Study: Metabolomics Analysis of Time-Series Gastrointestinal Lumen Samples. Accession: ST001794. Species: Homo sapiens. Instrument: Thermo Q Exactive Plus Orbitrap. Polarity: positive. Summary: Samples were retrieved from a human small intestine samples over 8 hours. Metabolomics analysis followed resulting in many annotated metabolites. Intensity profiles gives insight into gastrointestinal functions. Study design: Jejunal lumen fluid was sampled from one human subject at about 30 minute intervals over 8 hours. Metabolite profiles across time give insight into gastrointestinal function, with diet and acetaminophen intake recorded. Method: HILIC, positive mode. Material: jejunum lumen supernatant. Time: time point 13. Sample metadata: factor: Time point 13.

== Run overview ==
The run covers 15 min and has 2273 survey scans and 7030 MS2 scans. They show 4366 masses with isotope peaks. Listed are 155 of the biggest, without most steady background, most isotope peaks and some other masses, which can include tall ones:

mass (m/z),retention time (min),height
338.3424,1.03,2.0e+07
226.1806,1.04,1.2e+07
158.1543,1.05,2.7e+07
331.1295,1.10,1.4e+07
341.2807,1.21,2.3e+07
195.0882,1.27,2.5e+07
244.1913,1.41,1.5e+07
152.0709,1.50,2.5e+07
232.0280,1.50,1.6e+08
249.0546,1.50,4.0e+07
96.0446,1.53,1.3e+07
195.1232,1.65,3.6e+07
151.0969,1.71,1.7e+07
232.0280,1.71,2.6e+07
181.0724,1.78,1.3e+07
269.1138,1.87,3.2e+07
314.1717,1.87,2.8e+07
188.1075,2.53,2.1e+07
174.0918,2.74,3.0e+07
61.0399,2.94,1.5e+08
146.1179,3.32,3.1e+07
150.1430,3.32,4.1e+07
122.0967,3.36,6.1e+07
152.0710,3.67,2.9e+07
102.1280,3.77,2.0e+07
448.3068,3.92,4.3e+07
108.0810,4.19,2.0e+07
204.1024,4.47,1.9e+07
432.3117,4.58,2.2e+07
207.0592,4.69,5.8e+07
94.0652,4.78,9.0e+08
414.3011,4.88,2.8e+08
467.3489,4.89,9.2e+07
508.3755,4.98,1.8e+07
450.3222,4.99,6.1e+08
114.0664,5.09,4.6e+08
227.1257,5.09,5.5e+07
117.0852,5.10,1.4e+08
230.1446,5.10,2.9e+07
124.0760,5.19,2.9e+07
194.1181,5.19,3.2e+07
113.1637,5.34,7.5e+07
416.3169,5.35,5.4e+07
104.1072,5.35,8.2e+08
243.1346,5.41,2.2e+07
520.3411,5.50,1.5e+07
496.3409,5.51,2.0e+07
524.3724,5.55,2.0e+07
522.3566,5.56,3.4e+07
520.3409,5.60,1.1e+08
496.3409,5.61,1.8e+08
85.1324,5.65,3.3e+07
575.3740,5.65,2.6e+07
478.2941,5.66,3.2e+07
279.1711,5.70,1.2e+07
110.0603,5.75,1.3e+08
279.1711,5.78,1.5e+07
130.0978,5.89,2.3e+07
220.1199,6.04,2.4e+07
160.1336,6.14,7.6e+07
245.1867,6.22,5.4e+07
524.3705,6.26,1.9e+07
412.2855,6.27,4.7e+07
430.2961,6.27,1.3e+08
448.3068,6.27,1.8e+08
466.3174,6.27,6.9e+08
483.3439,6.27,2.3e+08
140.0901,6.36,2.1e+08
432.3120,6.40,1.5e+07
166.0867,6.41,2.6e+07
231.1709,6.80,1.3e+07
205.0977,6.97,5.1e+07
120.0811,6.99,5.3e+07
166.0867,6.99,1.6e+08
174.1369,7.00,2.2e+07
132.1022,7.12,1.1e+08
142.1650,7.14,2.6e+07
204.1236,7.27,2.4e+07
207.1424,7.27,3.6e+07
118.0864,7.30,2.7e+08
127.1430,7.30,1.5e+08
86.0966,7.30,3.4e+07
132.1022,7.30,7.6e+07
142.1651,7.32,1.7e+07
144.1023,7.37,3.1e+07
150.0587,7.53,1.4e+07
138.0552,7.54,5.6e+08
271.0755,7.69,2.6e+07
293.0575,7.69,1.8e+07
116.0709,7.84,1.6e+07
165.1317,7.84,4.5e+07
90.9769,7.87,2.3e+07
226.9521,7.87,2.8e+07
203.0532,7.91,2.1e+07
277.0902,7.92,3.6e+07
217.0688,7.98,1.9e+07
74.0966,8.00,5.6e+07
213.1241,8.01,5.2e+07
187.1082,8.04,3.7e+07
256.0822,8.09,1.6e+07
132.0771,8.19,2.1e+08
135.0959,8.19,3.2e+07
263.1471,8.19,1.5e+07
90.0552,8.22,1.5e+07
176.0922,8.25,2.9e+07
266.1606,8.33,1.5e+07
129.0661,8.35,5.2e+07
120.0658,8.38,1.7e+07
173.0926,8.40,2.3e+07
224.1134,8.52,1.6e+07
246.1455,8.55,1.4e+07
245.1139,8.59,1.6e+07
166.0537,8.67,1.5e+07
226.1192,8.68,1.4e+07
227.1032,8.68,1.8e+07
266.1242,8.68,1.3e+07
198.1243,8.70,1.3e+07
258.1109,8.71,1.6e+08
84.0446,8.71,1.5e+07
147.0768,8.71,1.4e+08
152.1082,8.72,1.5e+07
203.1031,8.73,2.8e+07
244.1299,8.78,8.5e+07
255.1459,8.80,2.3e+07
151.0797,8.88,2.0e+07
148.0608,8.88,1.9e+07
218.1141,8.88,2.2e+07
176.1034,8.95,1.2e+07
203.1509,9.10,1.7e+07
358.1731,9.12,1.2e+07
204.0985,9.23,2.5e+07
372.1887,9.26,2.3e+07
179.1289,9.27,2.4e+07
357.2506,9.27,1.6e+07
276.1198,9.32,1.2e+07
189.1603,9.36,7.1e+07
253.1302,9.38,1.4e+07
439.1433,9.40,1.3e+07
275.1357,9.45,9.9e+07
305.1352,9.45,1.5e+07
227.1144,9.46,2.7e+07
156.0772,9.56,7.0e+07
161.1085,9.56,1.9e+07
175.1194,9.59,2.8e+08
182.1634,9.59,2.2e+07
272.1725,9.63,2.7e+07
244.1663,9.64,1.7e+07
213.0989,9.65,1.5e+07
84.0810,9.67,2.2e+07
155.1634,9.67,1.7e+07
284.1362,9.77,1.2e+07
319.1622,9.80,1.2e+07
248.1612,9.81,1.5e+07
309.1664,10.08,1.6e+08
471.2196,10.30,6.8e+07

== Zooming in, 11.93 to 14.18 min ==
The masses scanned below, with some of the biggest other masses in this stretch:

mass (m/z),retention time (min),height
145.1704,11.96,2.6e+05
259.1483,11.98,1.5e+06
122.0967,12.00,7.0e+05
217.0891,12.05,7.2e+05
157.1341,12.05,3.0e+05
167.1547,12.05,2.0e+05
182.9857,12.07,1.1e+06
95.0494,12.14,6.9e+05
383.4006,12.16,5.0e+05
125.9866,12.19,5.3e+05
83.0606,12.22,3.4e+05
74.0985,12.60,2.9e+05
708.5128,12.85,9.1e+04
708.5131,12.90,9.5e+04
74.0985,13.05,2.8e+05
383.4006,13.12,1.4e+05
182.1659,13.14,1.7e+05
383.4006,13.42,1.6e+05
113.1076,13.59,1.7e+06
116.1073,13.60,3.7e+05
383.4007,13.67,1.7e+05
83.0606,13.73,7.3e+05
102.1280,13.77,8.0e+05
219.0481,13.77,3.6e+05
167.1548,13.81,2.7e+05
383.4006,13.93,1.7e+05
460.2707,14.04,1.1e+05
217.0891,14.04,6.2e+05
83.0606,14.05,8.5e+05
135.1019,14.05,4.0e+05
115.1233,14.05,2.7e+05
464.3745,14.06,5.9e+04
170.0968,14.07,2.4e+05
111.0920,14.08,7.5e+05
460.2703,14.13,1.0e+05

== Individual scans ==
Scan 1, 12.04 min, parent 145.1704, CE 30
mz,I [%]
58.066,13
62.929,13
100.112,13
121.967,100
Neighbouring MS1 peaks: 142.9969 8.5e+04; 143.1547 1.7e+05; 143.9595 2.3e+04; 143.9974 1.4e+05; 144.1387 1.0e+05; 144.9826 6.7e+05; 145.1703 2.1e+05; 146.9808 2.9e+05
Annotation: Ion formula probably C8H21N2+. Some main peaks are unassigned, so the spectrum may be mixed. The spectrum may be mixed.

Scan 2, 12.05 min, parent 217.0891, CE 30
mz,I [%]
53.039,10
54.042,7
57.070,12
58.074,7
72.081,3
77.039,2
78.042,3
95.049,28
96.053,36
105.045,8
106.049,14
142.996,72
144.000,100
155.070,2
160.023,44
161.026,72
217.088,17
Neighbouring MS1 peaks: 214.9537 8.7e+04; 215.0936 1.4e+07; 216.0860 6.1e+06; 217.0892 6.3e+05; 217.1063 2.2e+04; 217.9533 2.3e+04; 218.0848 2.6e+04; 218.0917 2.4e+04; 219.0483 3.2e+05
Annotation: Likely magnesium adduct ion: MgC4H16N3O4Na+. Confidence 0.55.

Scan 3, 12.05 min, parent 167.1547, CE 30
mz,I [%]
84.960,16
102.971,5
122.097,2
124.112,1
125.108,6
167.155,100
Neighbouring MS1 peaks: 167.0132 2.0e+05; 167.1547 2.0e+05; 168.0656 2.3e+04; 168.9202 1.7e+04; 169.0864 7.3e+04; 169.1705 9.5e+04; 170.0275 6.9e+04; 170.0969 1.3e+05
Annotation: Ion formula C10H19N2+; adduct and structure open. A better scan would help confirm this. The spectrum may be mixed.

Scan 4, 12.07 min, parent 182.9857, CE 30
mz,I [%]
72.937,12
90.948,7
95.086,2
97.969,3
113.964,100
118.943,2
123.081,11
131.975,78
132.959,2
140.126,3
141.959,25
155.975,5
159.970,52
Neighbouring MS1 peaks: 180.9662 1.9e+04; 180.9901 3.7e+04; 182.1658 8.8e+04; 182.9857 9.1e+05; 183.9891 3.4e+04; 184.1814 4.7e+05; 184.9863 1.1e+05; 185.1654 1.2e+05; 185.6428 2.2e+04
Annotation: Likely inorganic or metal-containing ion. Confidence 0.80.

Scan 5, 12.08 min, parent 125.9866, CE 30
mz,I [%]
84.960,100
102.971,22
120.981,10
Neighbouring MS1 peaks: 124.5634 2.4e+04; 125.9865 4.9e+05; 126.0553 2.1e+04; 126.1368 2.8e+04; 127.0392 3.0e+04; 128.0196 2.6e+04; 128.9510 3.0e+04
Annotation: Likely calcium adduct ion: CaC3H4NO2+. Confidence 0.65.

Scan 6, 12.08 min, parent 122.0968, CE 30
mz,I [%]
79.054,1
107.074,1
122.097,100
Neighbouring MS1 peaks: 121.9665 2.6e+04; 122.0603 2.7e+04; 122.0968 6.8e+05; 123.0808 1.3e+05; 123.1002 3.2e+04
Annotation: Ion C8H12N+, likely [M+H]+ of C8H11N; structure open. A better scan would help confirm this. Confidence 0.82.
Ranked candidates for C8H11N [M+H]+:
  5-Ethyl-2-methylpyridine, CCc1ccc(C)nc1 (33%)
  2,4-Dimethylaniline, Cc1ccc(N)c(C)c1 (8%)
  2,4,6-Trimethylpyridine, Cc1cc(C)nc(C)c1 (7%)
  something else (52%)
Fragment ions:
  122.097 C8H12N+ precursor
  107.074 C7H9N+•
  79.054 C6H7+ (loss of C2H5N)

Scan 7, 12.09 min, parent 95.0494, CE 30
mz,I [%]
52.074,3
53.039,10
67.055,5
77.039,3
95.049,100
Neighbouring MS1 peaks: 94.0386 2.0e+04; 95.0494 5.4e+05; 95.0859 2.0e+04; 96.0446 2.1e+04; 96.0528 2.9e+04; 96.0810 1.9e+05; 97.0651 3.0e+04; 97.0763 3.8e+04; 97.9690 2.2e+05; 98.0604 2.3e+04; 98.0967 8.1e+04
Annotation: Ion C6H7O+, likely [M+H]+ of C6H6O; structure open. Confidence 0.88.
Ranked candidates for C6H6O [M+H]+:
  Phenol, Oc1ccccc1 (42%)
  something else (58%)
Fragment ions:
  95.049 C6H7O+ precursor
  77.039 C6H5+ (loss of H2O)
  67.055 C5H7+ (loss of CO)
  53.039 C4H5+ (loss of C2H2O)

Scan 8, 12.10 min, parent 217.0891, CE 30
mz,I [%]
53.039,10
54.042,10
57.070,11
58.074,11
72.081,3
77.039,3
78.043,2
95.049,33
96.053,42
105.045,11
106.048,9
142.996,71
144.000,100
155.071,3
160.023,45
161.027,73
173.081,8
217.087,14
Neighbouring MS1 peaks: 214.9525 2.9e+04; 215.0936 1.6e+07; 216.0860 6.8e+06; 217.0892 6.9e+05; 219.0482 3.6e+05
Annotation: Likely magnesium adduct ion: MgC4H16N3O4Na+. Confidence 0.55.

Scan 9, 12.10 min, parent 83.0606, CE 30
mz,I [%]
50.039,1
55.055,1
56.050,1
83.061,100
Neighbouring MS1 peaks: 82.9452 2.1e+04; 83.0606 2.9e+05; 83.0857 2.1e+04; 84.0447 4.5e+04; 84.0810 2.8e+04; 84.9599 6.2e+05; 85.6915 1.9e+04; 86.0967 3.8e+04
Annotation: Ion C4H7N2+, likely [M+H]+ of C4H6N2; structure open.

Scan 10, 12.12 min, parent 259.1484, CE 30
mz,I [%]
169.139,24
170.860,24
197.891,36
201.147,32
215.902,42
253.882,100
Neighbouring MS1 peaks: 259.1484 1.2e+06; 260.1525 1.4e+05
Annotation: Likely inorganic or metal-containing ion. A better scan would help confirm this. Confidence 0.78.

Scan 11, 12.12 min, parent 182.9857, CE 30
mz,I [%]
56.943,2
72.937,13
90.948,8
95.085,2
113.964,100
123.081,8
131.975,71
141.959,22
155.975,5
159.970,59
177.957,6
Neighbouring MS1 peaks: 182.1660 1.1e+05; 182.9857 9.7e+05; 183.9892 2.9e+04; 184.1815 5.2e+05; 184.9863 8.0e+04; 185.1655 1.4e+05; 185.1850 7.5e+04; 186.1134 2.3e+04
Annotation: Likely inorganic or metal-containing ion. Confidence 0.80.

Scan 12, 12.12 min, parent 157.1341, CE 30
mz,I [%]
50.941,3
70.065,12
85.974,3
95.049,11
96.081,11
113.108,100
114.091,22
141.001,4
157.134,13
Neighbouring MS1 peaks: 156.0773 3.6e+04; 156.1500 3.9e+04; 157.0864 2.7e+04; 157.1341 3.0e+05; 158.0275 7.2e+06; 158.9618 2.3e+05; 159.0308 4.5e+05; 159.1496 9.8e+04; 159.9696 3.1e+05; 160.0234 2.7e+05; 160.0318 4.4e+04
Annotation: Ion C8H17N2O+, likely [M+H]+ of C8H16N2O; structure open. Confidence 0.86.
Fragment ions:
  157.134 C8H17N2O+ precursor
  114.091 C6H12NO+ (loss of C2H5N)
  113.108 C6H13N2+ (loss of C2H4O)
  96.081 C6H10N+ (loss of C2H7NO)
  70.065 C4H8N+ (loss of C4H9NO)

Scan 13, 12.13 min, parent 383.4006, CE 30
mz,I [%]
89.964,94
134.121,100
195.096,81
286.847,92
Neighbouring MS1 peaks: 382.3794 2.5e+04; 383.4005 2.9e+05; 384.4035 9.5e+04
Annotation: Ion formula probably C24H51N2O+. A better scan would help confirm this. Some main peaks are unassigned, so the spectrum may be mixed.

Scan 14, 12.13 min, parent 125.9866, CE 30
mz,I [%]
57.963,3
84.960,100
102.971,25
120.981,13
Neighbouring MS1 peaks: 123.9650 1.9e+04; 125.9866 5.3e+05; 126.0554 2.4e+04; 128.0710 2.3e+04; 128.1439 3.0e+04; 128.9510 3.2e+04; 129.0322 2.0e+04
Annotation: Likely calcium adduct ion: CaC3H4NO2+. Confidence 0.65.

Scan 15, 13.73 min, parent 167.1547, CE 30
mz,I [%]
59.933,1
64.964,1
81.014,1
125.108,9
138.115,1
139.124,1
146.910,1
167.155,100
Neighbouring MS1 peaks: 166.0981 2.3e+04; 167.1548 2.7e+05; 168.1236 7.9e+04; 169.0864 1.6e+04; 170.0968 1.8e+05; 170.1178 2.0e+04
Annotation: Ion formula C10H19N2+; adduct and structure open. Confidence 0.99.
Fragment ions:
  167.155 C10H19N2+ precursor
  139.124 C8H15N2+ (loss of C2H4)
  125.108 C7H13N2+ (loss of C3H6)

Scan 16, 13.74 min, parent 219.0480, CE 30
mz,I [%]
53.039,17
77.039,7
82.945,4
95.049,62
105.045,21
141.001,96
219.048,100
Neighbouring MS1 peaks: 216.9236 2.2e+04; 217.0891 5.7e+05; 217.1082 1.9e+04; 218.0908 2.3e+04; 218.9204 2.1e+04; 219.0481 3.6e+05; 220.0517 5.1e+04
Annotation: Ion C12H11O2S+, likely [M+H]+ of C12H10O2S; structure open. Confidence 1.00.
Ranked candidates for C12H10O2S [M+H]+:
  Diphenylsulfone, O=S(=O)(c1ccccc1)c1ccccc1 (47%)
  something else (53%)
Fragment ions:
  219.048 C12H11O2S+ precursor
  141.001 C6H5O2S+ (loss of C6H6)
  95.049 C6H7O+
  77.039 C6H5+
  53.039 C4H5+

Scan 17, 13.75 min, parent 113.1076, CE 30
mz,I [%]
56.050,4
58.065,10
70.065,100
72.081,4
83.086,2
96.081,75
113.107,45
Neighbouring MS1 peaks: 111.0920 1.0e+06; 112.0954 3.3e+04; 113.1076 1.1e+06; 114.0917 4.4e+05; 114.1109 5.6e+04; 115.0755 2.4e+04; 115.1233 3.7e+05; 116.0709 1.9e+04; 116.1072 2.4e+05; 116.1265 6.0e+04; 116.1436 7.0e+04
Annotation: Ion formula C6H13N2+; adduct and structure open. Confidence 1.00.
Fragment ions:
  113.107 C6H13N2+ precursor
  96.081 C6H10N+ (loss of NH3)
  70.065 C4H8N+ (loss of C2H5N)
  58.065 C3H8N+ (loss of C3H5N)
  56.050 C3H6N+ (loss of C3H7N)

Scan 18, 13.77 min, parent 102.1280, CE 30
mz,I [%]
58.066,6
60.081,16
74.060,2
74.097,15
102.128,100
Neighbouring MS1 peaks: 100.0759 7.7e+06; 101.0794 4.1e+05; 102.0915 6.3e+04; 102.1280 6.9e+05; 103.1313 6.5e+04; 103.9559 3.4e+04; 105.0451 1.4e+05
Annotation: Ion formula C6H16N+; adduct and structure open. Confidence 1.00.
Fragment ions:
  102.128 C6H16N+ precursor
  74.097 C4H12N+ (loss of C2H4)
  60.081 C3H10N+ (loss of C3H6)
  58.066 C3H8N+ (loss of C3H8)

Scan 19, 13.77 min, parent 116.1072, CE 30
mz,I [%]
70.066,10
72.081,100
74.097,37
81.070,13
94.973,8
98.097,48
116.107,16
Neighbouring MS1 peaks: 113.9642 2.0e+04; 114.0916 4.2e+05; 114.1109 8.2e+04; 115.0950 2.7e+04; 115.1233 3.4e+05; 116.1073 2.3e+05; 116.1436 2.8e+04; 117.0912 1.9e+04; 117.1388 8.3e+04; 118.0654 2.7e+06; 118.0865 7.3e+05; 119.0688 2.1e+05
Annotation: Ion formula C6H14NO+; adduct and structure open. Confidence 1.00.
Fragment ions:
  116.107 C6H14NO+ precursor
  98.097 C6H12N+ (loss of H2O)
  81.070 C6H9+ (loss of H2O + NH3)
  74.097 C4H12N+ (loss of C2H2O)
  72.081 C4H10N+ (loss of C2H4O)
  70.066 C4H8N+ (loss of C2H6O)

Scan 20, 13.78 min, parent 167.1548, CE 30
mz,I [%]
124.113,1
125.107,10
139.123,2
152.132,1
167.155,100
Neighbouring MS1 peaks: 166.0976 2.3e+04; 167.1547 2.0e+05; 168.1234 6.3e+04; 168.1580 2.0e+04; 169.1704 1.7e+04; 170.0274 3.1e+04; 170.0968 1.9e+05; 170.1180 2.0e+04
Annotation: Ion formula C10H19N2+; adduct and structure open. Confidence 1.00.
Fragment ions:
  167.155 C10H19N2+ precursor
  139.123 C8H15N2+ (loss of C2H4)
  125.107 C7H13N2+ (loss of C3H6)
  124.113 C8H14N+ (loss of C2H5N)

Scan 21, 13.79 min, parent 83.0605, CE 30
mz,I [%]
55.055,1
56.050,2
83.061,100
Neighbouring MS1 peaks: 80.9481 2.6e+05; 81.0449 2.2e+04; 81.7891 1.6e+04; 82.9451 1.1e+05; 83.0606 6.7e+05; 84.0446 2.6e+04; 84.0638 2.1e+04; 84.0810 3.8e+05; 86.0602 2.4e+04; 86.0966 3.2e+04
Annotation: Ion C4H7N2+, likely [M+H]+ of C4H6N2; structure open. Confidence 0.93.
Ranked candidates for C4H6N2 [M+H]+:
  Fomepizole, Cc1cn[nH]c1 (35%)
  4-methylimidazole, Cc1cnc[nH]1 (5%)
  N-methylpyrazole, Cn1cccn1 (4%)
  5-methyl-1H-pyrazole, Cc1ccn[nH]1 (3%)
  1-Methylimidazole, Cn1ccnc1 (3%)
  something else (50%)
Fragment ions:
  83.061 C4H7N2+ precursor
  56.050 C3H6N+ (loss of HCN)

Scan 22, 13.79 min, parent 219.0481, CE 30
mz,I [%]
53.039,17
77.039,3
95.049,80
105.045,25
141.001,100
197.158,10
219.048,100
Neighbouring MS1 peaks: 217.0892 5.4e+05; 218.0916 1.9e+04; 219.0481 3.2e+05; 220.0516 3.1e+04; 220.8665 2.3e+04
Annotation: Ion C12H11O2S+, likely [M+H]+ of C12H10O2S; structure open. Confidence 1.00.
Ranked candidates for C12H10O2S [M+H]+:
  Diphenylsulfone, O=S(=O)(c1ccccc1)c1ccccc1 (47%)
  something else (53%)
Fragment ions:
  219.048 C12H11O2S+ precursor
  141.001 C6H5O2S+ (loss of C6H6)
  95.049 C6H7O+
  53.039 C4H5+

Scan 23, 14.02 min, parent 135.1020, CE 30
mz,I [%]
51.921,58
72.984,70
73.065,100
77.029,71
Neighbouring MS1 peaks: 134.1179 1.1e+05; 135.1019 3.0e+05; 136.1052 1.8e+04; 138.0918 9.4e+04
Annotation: Ion C6H15O3+, likely [M+H]+ of C6H14O3; structure open. Some main peaks are unassigned, so the spectrum may be mixed.

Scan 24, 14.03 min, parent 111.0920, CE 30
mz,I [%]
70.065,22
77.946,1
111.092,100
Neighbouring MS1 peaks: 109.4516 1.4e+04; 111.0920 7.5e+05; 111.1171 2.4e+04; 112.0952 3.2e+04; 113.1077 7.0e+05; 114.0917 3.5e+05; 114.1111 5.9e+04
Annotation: Ion formula C6H11N2+; adduct and structure open. A better scan would help confirm this. Confidence 0.96.
Fragment ions:
  111.092 C6H11N2+ precursor
  70.065 C4H8N+ (loss of C2H3N)

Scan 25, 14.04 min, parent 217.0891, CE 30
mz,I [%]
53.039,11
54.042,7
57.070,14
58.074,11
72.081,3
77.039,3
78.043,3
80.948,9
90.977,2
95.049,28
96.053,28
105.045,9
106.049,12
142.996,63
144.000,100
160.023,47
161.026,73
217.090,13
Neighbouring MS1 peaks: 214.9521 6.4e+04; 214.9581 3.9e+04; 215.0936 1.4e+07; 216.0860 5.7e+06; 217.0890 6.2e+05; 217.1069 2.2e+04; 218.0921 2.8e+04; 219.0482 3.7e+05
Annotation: Likely magnesium adduct ion: MgC4H16N3O4Na+. Confidence 0.55.

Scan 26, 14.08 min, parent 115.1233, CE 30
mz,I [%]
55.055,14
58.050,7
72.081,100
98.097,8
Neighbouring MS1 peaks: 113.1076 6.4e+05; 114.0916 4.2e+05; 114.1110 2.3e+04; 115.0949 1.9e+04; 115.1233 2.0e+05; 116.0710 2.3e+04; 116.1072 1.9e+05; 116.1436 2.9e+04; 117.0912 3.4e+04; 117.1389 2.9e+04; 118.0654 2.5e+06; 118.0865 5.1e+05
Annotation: Ion C6H15N2+, likely [M+H]+ of C6H14N2; structure open. Confidence 0.73.
Fragment ions:
  98.097 C6H12N+ (loss of NH3)
  72.081 C4H10N+ (loss of C2H5N)
  55.055 C4H7+ (loss of C2H8N2)

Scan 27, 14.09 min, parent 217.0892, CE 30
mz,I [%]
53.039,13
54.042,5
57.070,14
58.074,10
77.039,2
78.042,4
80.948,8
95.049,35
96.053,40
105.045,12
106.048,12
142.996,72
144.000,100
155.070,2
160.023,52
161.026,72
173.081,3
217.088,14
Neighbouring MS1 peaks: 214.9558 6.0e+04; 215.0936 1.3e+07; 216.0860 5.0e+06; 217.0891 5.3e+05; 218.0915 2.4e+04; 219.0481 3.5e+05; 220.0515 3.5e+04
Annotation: Likely magnesium adduct ion: MgC4H16N3O4Na+. Confidence 0.55.

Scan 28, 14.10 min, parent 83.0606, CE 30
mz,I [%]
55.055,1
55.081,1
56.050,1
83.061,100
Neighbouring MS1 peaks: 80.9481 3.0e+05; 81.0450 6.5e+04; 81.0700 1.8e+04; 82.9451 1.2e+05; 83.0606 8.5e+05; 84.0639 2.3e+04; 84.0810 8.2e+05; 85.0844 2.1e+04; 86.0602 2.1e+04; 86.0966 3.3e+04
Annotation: Ion C4H7N2+, likely [M+H]+ of C4H6N2; structure open.

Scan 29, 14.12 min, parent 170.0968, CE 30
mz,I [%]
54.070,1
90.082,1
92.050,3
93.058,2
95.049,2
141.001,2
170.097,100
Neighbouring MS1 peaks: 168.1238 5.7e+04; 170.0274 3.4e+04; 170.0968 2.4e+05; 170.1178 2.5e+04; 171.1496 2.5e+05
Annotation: Ion formula C12H12N+; adduct and structure open.

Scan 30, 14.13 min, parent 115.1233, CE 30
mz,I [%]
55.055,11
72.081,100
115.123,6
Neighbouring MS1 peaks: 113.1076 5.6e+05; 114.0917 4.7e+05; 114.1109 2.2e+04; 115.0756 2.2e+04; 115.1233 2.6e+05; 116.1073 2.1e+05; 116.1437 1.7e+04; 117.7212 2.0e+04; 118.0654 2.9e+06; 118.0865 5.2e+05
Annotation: Ion C6H15N2+, likely [M+H]+ of C6H14N2; structure open. Confidence 0.73.
Fragment ions:
  115.123 C6H15N2+ precursor
  72.081 C4H10N+ (loss of C2H5N)
  55.055 C4H7+ (loss of C2H8N2)

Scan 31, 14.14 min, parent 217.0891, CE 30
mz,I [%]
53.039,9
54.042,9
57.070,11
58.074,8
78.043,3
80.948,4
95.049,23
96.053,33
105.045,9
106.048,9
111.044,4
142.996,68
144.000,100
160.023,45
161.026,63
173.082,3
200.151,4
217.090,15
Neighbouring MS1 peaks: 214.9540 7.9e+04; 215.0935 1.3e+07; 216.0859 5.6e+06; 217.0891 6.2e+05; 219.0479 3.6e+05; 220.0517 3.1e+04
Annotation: Likely magnesium adduct ion: MgC4H16N3O4Na+. Confidence 0.55.

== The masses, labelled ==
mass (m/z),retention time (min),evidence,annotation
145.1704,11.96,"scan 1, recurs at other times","tentatively C8H21N2+ (the spectrum may be mixed) (perhaps background, or a peak's tail)"
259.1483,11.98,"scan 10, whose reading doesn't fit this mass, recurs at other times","not assigned (perhaps background, or a peak's tail)"
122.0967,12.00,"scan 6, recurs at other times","probably C8H11N [M+H]+ (perhaps background, or a peak's tail)"
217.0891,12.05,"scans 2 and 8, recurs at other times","probably a magnesium adduct ion (perhaps background, or a peak's tail)"
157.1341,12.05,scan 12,probably C8H16N2O [M+H]+
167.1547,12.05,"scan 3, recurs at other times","probably C10H19N2+ (the spectrum may be mixed) (perhaps background, or a peak's tail)"
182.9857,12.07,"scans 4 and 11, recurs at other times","probably an inorganic or metal-containing ion (perhaps background, or a peak's tail)"
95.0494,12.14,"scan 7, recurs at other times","probably C6H6O [M+H]+ (perhaps background, or a peak's tail)"
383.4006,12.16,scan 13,tentatively C24H51N2O+ (the spectrum may be mixed)
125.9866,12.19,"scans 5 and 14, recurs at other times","probably a calcium adduct ion (perhaps background, or a peak's tail)"
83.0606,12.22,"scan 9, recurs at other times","probably C4H6N2 [M+H]+ (perhaps background, or a peak's tail)"
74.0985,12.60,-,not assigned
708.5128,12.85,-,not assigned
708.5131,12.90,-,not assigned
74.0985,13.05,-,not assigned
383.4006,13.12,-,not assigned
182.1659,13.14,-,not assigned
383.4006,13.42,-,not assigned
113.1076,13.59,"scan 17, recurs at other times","C6H13N2+ (perhaps background, or a peak's tail)"
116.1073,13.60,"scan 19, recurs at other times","C6H14NO+ (perhaps background, or a peak's tail)"
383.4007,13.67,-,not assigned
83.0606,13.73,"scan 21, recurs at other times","probably C4H6N2 [M+H]+ (perhaps background, or a peak's tail)"
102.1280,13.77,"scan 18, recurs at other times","C6H16N+ (perhaps background, or a peak's tail)"
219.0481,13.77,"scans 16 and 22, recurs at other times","probably C12H10O2S [M+H]+ (perhaps background, or a peak's tail)"
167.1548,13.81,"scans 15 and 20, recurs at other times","C10H19N2+ (perhaps background, or a peak's tail)"
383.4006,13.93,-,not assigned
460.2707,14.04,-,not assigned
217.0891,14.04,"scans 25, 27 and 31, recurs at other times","probably a magnesium adduct ion (perhaps background, or a peak's tail)"
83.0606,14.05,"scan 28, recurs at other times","probably C4H6N2 [M+H]+ (perhaps background, or a peak's tail)"
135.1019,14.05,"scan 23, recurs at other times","probably C6H14O3 [M+H]+ (the spectrum may be mixed) (perhaps background, or a peak's tail)"
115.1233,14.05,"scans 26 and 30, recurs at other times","probably C6H14N2 [M+H]+ (perhaps background, or a peak's tail)"
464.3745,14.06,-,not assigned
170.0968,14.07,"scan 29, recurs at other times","probably C12H12N+ (perhaps background, or a peak's tail)"
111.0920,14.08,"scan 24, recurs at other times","probably C6H11N2+ (perhaps background, or a peak's tail)"
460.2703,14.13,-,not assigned